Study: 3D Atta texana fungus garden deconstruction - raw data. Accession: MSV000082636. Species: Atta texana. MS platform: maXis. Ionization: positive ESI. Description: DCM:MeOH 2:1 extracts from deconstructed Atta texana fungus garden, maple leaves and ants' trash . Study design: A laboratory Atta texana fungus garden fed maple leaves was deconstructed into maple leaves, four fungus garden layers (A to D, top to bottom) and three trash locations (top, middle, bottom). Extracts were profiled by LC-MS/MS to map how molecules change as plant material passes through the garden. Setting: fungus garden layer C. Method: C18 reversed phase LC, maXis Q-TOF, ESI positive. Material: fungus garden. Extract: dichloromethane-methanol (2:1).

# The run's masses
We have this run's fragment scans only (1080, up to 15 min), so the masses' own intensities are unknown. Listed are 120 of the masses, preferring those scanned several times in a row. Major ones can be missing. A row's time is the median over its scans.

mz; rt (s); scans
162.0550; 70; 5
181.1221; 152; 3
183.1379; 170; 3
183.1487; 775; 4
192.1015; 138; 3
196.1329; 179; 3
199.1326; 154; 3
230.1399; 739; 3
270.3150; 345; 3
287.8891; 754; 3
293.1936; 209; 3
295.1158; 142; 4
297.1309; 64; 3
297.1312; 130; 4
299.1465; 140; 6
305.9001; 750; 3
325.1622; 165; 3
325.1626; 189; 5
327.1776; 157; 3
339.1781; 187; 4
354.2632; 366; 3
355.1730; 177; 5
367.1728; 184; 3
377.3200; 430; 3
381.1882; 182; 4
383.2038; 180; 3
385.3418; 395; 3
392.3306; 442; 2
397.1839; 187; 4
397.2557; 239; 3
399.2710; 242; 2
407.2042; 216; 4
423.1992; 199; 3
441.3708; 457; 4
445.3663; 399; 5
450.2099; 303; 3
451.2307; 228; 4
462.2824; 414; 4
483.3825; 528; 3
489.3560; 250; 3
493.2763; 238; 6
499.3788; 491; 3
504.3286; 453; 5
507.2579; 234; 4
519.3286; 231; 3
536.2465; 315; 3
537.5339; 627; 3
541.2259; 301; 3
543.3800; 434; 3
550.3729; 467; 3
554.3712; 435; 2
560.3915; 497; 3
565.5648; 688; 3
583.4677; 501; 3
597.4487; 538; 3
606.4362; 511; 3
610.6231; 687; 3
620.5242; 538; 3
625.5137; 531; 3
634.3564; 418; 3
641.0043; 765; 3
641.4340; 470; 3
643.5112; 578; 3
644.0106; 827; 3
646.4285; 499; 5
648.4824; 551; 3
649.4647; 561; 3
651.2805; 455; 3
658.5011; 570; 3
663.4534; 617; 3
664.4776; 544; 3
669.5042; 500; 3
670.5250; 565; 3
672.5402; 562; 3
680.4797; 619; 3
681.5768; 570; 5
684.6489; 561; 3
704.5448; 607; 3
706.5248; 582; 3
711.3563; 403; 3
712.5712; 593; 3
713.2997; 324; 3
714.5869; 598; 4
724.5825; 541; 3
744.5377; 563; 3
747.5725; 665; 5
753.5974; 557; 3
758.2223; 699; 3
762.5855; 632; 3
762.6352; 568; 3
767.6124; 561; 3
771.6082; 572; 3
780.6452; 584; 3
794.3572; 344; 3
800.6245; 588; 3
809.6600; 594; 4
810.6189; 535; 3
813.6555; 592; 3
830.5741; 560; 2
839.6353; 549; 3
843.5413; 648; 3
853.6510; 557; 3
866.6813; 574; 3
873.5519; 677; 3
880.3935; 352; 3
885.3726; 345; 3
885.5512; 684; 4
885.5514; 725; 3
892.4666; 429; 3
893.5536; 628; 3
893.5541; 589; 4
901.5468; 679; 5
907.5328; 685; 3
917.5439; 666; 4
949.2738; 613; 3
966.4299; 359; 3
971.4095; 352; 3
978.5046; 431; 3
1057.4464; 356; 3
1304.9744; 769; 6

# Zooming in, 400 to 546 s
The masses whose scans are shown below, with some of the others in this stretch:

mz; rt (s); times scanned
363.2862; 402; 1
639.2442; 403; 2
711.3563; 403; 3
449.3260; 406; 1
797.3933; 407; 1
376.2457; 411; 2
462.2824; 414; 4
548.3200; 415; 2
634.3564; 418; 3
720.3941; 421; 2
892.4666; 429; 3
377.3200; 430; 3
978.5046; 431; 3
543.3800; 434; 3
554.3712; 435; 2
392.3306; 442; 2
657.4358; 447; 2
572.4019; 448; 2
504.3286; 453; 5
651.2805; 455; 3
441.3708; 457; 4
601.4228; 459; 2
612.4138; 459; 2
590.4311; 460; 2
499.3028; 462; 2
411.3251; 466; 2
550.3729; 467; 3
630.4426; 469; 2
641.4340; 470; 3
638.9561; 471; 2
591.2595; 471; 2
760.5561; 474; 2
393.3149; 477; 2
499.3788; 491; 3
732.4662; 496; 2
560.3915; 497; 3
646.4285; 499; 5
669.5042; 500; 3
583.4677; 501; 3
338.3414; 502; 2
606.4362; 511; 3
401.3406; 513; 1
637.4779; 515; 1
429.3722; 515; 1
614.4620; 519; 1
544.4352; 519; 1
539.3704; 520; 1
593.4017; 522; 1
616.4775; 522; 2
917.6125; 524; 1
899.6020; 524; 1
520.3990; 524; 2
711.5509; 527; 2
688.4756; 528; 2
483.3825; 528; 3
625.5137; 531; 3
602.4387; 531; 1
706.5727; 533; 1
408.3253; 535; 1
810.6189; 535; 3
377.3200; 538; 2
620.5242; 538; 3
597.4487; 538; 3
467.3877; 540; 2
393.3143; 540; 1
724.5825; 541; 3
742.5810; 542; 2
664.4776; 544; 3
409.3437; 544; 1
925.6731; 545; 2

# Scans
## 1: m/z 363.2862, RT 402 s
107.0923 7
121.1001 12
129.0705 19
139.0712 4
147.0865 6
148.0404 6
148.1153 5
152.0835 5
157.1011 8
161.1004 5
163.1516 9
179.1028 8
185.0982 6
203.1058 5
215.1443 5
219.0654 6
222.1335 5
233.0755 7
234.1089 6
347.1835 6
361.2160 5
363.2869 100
Fragments with one fitting formula: 157.1011 C12H13+, 129.0705 C10H9+. Formula: undetermined. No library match.

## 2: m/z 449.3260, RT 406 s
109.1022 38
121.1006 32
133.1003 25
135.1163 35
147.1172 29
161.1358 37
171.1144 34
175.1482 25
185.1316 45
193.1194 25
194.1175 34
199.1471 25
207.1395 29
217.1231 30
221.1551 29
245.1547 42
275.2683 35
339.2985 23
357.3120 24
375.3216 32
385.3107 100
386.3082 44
Tentative composition C27H45O5+. A better scan would help confirm this.

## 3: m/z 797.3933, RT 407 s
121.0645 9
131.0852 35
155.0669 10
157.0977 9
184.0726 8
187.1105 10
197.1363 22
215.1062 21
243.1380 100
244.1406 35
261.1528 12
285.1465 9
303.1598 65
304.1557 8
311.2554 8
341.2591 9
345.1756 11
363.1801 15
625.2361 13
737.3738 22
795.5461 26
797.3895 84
Neutral losses: C2H4O2 to 737.3738. Fragments with one fitting formula: 131.0852 C10H11+. Formula: undetermined. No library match.

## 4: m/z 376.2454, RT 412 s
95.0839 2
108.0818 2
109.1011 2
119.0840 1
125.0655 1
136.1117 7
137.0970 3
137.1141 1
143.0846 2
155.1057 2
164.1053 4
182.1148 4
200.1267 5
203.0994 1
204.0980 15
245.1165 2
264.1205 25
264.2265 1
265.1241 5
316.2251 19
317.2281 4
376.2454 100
Composition C20H35NNaO4+; not identified further. This ion alone may not settle the call. Estimated probability 0.97.
Peaks: 376.2454 C20H35NNaO4+ (precursor) | 316.2251 C18H31NNaO2+ (loss of C2H4O2) | 264.1205 C12H19NNaO4+ | 182.1148 C8H17NNaO2+ | 164.1053 C8H15NNaO+ | 155.1057 C9H15O2+ | 143.0846 C11H11+ | 137.0970 C9H13O+ | 136.1117 C9H14N+ | 109.1011 C8H13+

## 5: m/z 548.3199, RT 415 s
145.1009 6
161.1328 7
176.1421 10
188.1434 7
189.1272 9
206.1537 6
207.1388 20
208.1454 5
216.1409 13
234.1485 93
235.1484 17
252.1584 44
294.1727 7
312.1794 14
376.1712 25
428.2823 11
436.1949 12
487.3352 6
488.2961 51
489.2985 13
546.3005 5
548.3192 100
Ion C28H47NNaO8+, likely [M+Na]+ of C28H47NO8; structure open. Estimated probability 0.95. Likely class: Carboxylic acids and derivatives.
Peaks: 548.3192 C28H47NNaO8+ (precursor) | 488.2961 C26H43NNaO6+ (loss of C2H4O2) | 436.1949 C20H31NNaO8+ | 376.1712 C18H27NNaO6+ | 252.1584 C14H22NO3+ | 235.1484 C18H19+ | 234.1485 C14H20NO2+ | 207.1388 C13H19O2+ | 206.1537 C13H20NO+ | 189.1272 C13H17O+ | 188.1434 C13H18N+ | 161.1328 C12H17+ | 145.1009 C11H13+

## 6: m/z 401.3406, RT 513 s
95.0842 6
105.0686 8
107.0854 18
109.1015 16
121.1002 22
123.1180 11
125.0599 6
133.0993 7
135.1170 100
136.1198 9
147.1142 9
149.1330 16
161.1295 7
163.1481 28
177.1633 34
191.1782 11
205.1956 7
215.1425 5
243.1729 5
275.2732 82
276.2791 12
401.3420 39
Composition C27H45O2+; not identified further. Estimated probability 0.99.
Peaks: 401.3420 C27H45O2+ (precursor) | 275.2732 C20H35+ | 243.1729 C17H23O+ | 215.1425 C15H19O+ | 205.1956 C15H25+ | 177.1633 C13H21+ | 163.1481 C12H19+ | 149.1330 C11H17+ | 135.1170 C10H15+ | 125.0599 C7H9O2+ | 121.1002 C9H13+ | 109.1015 C8H13+ | 107.0854 C8H11+

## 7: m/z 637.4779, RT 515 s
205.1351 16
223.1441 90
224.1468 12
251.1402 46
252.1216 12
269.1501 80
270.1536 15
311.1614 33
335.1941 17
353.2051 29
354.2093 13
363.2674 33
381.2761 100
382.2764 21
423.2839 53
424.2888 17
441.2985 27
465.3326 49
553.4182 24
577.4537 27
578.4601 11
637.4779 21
Tentative composition C39H66NaO5+.
Peaks: 637.4779 C39H66NaO5+ (precursor) | 465.3326 C29H46NaO3+ | 381.2761 C24H38NaO2+ | 363.2674 C24H36NaO+ | 311.1614 C18H24NaO3+ | 269.1501 C16H22NaO2+ | 251.1402 C16H20NaO+

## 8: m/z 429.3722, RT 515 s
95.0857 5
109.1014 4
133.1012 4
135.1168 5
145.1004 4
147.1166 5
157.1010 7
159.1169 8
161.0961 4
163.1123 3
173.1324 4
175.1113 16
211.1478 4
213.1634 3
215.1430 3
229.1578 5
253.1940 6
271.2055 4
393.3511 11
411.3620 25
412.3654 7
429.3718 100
[M+H]+ of C29H48O2; a weak lead is CCC(CCC(C)C1CCC2C3C(=O)C=C4CC(O)CCC4(C)C3CCC12C)C(C)C or something close to it. Estimated probability 0.51. Likely class: Steroids and steroid derivatives.
Peaks: 429.3718 C29H49O2+ (precursor) | 411.3620 C29H47O+ (loss of H2O) | 393.3511 C29H45+ (loss of 2 H2O) | 271.2055 C19H27O+ | 229.1578 C16H21O+ | 215.1430 C15H19O+ | 213.1634 C16H21+ | 211.1478 C16H19+ | 175.1113 C12H15O+ | 173.1324 C13H17+ | 163.1123 C11H15O+ | 161.0961 C11H13O+ | 159.1169 C12H15+ | 157.1010 C12H13+ | 147.1166 C11H15+ | 145.1004 C11H13+ | 135.1168 C10H15+ | 133.1012 C10H13+ | 109.1014 C8H13+ | 95.0857 C7H11+
Ranked candidates for C29H48O2 [M+H]+: CCC(CCC(C)C1CCC2C3C(=O)C=C4CC(O)CCC4(C)C3CCC12C)C(C)C 0.35 | CCC(CCC(C)C1CCC2C3C(C=O)=C4CC(O)CCC4(C)C3CCC12C)C(C)C 0.07 | Stigmastane-3,6-dione, CCC(CCC(C)C1CCC2C3CC(=O)C4CC(=O)CCC4(C)C3CCC12C)C(C)C 0.05 | something else 0.53

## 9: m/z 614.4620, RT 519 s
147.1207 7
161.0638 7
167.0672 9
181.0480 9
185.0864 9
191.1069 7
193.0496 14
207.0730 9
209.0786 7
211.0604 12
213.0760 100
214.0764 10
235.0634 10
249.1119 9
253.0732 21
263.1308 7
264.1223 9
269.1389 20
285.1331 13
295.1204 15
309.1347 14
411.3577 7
Formula: undetermined. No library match.

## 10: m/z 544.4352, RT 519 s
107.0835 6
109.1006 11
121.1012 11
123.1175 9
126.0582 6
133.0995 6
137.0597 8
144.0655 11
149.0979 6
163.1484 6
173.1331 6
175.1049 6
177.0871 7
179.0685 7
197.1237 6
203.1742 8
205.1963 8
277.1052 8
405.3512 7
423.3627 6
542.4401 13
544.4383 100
Tentative composition C34H58NO4+.

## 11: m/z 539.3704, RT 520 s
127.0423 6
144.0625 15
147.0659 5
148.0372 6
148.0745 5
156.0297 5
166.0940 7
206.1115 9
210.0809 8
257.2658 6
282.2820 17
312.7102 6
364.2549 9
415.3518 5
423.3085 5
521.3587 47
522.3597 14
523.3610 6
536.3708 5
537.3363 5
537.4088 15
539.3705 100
Tentative composition C32H52NaO5+.

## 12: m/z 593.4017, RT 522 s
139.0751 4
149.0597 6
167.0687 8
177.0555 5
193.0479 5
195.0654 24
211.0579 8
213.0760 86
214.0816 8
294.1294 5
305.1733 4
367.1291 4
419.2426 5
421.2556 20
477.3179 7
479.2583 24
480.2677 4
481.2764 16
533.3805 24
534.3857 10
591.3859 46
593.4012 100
Tentatively tris(2-ethylhexyl) 2-acetyloxypropane-1,2,3-tricarboxylate, CCCCC(CC)COC(=O)CC(CC(=O)OCC(CC)CCCC)(OC(C)=O)C(=O)OCC(CC)CCCC (C32H58O8, [M+Na]+). Estimated probability 0.57. Likely class: Carboxylic acids and derivatives.
Peaks: 593.4012 C32H58NaO8+ (precursor) | 533.3805 C30H54NaO6+ (loss of C2H4O2) | 481.2764 C24H42NaO8+ | 477.3179 C26H46NaO6+ | 421.2556 C22H38NaO6+ | 213.0760 C10H13O5+ | 211.0579 C8H12NaO5+ | 195.0654 C10H11O4+ | 193.0479 C8H10NaO4+ | 167.0687 C7H12NaO3+ | 149.0597 C9H9O2+ | 139.0751 C8H11O2+
Ranked candidates for C32H58O8 [M+Na]+: tris(2-ethylhexyl) 2-acetyloxypropane-1,2,3-tricarboxylate, CCCCC(CC)COC(=O)CC(CC(=O)OCC(CC)CCCC)(OC(C)=O)C(=O)OCC(CC)CCCC 0.57 | CC(=O)OC(CC(=O)OCCCCCC(C)C)(CC(=O)OCCCCCC(C)C)C(=O)OCCCCCC(C)C 0.06 | something else 0.37

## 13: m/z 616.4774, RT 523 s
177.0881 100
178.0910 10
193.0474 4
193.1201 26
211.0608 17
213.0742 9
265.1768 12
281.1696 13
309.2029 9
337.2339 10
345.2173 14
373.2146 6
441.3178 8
Likely siloxane background ion. A better scan would help confirm this. Estimated probability 0.93.

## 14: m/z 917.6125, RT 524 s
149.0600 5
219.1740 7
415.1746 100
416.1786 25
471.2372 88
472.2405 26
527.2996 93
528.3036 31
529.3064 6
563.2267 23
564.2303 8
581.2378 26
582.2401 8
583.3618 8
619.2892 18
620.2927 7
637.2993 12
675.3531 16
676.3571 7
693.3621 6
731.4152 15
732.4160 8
Tentatively CC(C)(C)c1cc(CCC(=O)OCC(CO)(COC(=O)CCc2cc(C(C)(C)C)c(O)c(C(C)(C)C)c2)COC(=O)CCc2cc(C(C)(C)C)c(O)c(C(C)(C)C)c2)cc(C(C)(C)C)c1O (C56H84O10, [M+H]+). A better scan would help confirm this. Estimated probability 0.68.
Peaks: 731.4152 C44H59O9+ | 693.3621 C40H53O10+ | 675.3531 C40H51O9+ | 637.2993 C36H45O10+ | 619.2892 C36H43O9+ | 583.3618 C35H51O7+ | 581.2378 C32H37O10+ | 563.2267 C32H35O9+ | 527.2996 C31H43O7+ | 471.2372 C27H35O7+ | 415.1746 C23H27O7+ | 219.1740 C15H23O+ | 149.0600 C9H9O2+
Ranked candidates for C56H84O10 [M+H]+: CC(C)(C)c1cc(CCC(=O)OCC(CO)(COC(=O)CCc2cc(C(C)(C)C)c(O)c(C(C)(C)C)c2)COC(=O)CCc2cc(C(C)(C)C)c(O)c(C(C)(C)C)c2)cc(C(C)(C)C)c1O 0.68 | something else 0.32

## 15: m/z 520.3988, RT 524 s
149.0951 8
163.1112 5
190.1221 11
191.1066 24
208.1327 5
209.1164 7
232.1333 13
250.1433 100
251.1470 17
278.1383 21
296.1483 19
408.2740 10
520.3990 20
Ranked ion formulas (unconfirmed): C31H54NO5+ 0.85. Assuming C31H54NO5+: peaks explained: 408.2740 C23H38NO5+, 296.1483 C15H22NO5+, 278.1383 C15H20NO4+, 250.1433 C14H20NO3+, 232.1333 C14H18NO2+, 209.1164 C12H17O3+, 208.1327 C12H18NO2+, 191.1066 C12H15O2+, 190.1221 C12H16NO+, 163.1112 C11H15O+, 149.0951 C10H13O+. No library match.

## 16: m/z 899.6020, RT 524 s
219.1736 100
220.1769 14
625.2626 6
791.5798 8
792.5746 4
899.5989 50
Tentative composition C56H83O9+. Estimated probability 0.67.
Peaks: 899.5989 C56H83O9+ (precursor) | 791.5798 C50H79O7+ | 219.1736 C15H23O+
Ranked candidates for C56H84O10 [M+H-H2O]+: CC(C)(C)c1cc(CCC(=O)OCC(CO)(COC(=O)CCc2cc(C(C)(C)C)c(O)c(C(C)(C)C)c2)COC(=O)CCc2cc(C(C)(C)C)c(O)c(C(C)(C)C)c2)cc(C(C)(C)C)c1O 0.32 | something else 0.68

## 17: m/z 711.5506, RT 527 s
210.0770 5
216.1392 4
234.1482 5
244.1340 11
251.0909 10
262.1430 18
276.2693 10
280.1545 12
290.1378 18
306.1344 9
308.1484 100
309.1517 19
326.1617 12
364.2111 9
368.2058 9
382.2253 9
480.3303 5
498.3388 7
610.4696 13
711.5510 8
Ranked ion formulas (unconfirmed): C40H75N2O8+ 0.32. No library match.

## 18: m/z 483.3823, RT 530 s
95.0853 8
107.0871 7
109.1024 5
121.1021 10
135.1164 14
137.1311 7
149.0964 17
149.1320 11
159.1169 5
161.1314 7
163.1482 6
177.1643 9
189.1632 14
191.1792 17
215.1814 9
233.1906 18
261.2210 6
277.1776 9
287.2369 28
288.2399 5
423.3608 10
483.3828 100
[M+H]+ of C32H50O3; a weak lead is CC(=O)OC1CCC2(C)C(CCC3(C)C2C(=O)C=C2C4C(C)C(C)CCC4(C)CCC23C)C1(C)C or something close to it. Estimated probability 0.50. Likely class: Prenol lipids.
Peaks: 483.3828 C32H51O3+ (precursor) | 423.3608 C30H47O+ (loss of C2H4O2) | 287.2369 C20H31O+ | 261.2210 C18H29O+ | 233.1906 C16H25O+ | 191.1792 C14H23+ | 189.1632 C14H21+ | 177.1643 C13H21+ | 163.1482 C12H19+ | 161.1314 C12H17+ | 159.1169 C12H15+ | 149.1320 C11H17+ | 149.0964 C10H13O+ | 135.1164 C10H15+ | 95.0853 C7H11+
Ranked candidates for C32H50O3 [M+H]+: CC(=O)OC1CCC2(C)C(CCC3(C)C2C(=O)C=C2C4C(C)C(C)CCC4(C)CCC23C)C1(C)C 0.17 | CC(=O)OC1CCC2(C)C(CCC3(C)C2C(=O)C=C2C4CC(C)(C)CCC4(C)CCC23C)C1(C)C 0.09 | CC(=O)OC1CCC2(C)C3=CC(=O)C4C5CC(C)(C)CCC5(C)CCC4(C)C3(C)CCC2C1(C)C 0.04 | CC(=O)OC1CCC2(C)C(CCC3(C)C2C(=O)C=C2C4C(C(C)C)CCC4(C)CCC23C)C1(C)C 0.04 | something else 0.66

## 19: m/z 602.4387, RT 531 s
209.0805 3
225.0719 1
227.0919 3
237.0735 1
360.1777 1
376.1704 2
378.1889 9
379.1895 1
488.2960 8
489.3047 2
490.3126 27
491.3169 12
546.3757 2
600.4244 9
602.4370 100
Tentative composition C34H61NNaO6+. A better scan would help confirm this. Estimated probability 0.82.
Peaks: 602.4370 C34H61NNaO6+ (precursor) | 546.3757 C30H53NNaO6+ (loss of C4H8) | 490.3126 C26H45NNaO6+ | 488.2960 C26H43NNaO6+ | 378.1889 C18H29NNaO6+ | 360.1777 C18H27NNaO5+ | 237.0735 C10H14NaO5+ | 227.0919 C11H15O5+ | 209.0805 C11H13O4+

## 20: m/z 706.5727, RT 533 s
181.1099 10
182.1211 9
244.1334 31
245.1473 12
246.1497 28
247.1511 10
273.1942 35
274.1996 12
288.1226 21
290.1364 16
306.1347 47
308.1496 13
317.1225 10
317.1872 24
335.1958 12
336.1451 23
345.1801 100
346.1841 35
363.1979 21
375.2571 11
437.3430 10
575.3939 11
Tentative composition C39H81NO7P+. A better scan would help confirm this.

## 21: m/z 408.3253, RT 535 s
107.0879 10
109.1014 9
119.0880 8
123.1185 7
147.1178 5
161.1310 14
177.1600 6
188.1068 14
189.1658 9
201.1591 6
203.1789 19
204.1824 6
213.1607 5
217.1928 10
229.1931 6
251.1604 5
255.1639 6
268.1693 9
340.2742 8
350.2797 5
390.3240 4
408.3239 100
Tentative composition C28H42NO+.

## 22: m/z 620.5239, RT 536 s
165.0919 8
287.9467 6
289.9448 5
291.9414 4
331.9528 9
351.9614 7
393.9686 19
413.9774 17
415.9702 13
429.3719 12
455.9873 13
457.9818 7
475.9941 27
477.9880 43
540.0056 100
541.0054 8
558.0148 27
Tentative composition C38H70NO5+. Some main peaks are unassigned, so the spectrum may be mixed.

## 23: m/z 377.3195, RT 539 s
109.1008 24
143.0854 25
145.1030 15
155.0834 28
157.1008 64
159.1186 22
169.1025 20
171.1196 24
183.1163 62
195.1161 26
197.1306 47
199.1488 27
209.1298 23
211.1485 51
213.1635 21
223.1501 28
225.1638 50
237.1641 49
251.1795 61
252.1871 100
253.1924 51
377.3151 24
Tentative composition C28H41+. Estimated probability 0.73.
Peaks: 252.1871 C19H24+• | 251.1795 C19H23+ | 237.1641 C18H21+ | 225.1638 C17H21+ | 213.1635 C16H21+ | 211.1485 C16H19+ | 199.1488 C15H19+ | 195.1161 C15H15+ | 183.1163 C14H15+ | 157.1008 C12H13+ | 143.0854 C11H11+ | 109.1008 C8H13+
Ranked candidates: CC(C)C(C)C=CC(C)C1CC=C2C3=C(CCC21C)C1(C)CCC(O)CC1=CC3 as [M+H-H2O]+ 0.08 | CC(C)C(C)C=CC(C)C1CCC2C3=CC=C4C=CCCC4(C)C3=CCC21C as [M+H]+ 0.07 | something else 0.85

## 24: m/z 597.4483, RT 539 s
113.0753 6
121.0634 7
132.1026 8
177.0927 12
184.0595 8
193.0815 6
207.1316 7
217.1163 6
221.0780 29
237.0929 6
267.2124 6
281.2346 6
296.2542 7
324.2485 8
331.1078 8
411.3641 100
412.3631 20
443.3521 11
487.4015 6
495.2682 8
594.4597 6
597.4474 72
Fragments with one fitting formula: 132.1026 C6H14NO2+. Formula: undetermined. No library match.

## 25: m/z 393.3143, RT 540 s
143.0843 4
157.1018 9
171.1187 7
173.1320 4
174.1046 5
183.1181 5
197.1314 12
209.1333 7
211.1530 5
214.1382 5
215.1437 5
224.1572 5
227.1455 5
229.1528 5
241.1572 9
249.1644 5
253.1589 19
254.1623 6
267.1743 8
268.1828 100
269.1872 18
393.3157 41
Tentative composition C28H41O+. A better scan would help confirm this. Estimated probability 0.84.
Peaks: 393.3157 C28H41O+ (precursor) | 268.1828 C19H24O+• | 267.1743 C19H23O+ | 253.1589 C18H21O+ | 249.1644 C19H21+ | 215.1437 C15H19O+ | 209.1333 C16H17+ | 197.1314 C15H17+ | 173.1320 C13H17+ | 157.1018 C12H13+
Ranked candidates for C28H40O [M+H]+: Ergosta-4,6,8(14),22-tetraen-3-one, CC(C)C(C)C=CC(C)C1CCC2=C3C=CC4=CC(=O)CCC4(C)C3CCC21C 0.34 | C=C1C(=CC=C2CCCC3(C)C2CCC3C(C)C=CC=CC=O)CC(C)CC1C 0.05 | something else 0.61

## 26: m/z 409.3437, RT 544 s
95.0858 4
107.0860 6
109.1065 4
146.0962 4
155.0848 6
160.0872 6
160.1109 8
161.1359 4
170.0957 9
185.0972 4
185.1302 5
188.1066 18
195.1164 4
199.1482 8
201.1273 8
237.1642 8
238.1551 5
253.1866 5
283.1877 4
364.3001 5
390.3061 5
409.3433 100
Fragments with one fitting formula: 170.0957 C12H12N+, 155.0848 C12H11+, 146.0962 C10H12N+, 107.0860 C8H11+, 95.0858 C7H11+. Formula: undetermined. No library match.

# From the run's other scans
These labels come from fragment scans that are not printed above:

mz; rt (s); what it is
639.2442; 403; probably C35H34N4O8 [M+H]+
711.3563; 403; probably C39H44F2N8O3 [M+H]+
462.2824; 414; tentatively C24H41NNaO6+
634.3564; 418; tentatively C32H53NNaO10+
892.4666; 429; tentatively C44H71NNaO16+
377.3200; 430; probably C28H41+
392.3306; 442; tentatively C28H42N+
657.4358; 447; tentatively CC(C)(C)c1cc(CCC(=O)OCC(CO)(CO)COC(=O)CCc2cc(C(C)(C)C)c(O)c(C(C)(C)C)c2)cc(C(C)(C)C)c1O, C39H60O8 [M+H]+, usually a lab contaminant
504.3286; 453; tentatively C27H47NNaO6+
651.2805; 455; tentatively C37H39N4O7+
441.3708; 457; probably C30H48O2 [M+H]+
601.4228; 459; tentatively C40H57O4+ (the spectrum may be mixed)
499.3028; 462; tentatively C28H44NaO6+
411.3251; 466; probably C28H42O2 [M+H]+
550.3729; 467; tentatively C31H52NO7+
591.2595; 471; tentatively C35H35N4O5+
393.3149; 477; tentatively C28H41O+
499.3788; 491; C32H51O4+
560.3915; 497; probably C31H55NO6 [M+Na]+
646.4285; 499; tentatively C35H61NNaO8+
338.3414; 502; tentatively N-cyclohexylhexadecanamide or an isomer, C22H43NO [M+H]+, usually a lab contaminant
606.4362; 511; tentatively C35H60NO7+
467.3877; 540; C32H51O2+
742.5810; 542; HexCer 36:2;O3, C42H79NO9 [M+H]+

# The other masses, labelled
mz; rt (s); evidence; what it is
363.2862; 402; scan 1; unknown
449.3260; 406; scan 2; tentatively C27H45O5+
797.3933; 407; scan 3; unknown
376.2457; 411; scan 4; probably C20H35NNaO4+
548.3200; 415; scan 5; probably C28H47NO8 [M+Na]+
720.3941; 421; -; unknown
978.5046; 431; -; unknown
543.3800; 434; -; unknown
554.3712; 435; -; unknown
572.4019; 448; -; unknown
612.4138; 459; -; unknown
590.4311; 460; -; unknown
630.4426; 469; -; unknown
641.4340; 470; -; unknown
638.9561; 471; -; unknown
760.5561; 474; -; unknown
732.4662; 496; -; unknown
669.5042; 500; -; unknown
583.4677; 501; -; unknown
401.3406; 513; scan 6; C27H45O2+
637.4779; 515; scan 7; tentatively C39H66NaO5+
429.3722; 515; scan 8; tentatively CCC(CCC(C)C1CCC2C3C(=O)C=C4CC(O)CCC4(C)C3CCC12C)C(C)C or an isomer, C29H48O2 [M+H]+
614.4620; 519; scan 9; unknown
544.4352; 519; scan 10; tentatively C34H58NO4+
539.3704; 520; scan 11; tentatively C32H52NaO5+
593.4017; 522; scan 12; tentatively tris(2-ethylhexyl) 2-acetyloxypropane-1,2,3-tricarboxylate, C32H58O8 [M+Na]+, usually a lab contaminant
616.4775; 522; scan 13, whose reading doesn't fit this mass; unknown
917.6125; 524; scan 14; tentatively CC(C)(C)c1cc(CCC(=O)OCC(CO)(COC(=O)CCc2cc(C(C)(C)C)c(O)c(C(C)(C)C)c2)COC(=O)CCc2cc(C(C)(C)C)c(O)c(C(C)(C)C)c2)cc(C(C)(C)C)c1O, C56H84O10 [M+H]+, usually a lab contaminant
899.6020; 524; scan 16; tentatively C56H83O9+
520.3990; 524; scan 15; unknown
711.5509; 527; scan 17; unknown
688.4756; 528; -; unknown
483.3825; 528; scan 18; tentatively CC(=O)OC1CCC2(C)C(CCC3(C)C2C(=O)C=C2C4C(C)C(C)CCC4(C)CCC23C)C1(C)C or an isomer, C32H50O3 [M+H]+
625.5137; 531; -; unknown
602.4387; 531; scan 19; tentatively C34H61NNaO6+
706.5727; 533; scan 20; tentatively C39H81NO7P+
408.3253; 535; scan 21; tentatively C28H42NO+
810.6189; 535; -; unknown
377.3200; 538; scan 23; tentatively C28H41+
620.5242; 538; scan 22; tentatively C38H70NO5+ (the spectrum may be mixed)
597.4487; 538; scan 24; unknown
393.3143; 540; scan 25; tentatively C28H41O+
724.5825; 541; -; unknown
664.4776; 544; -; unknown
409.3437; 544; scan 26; unknown
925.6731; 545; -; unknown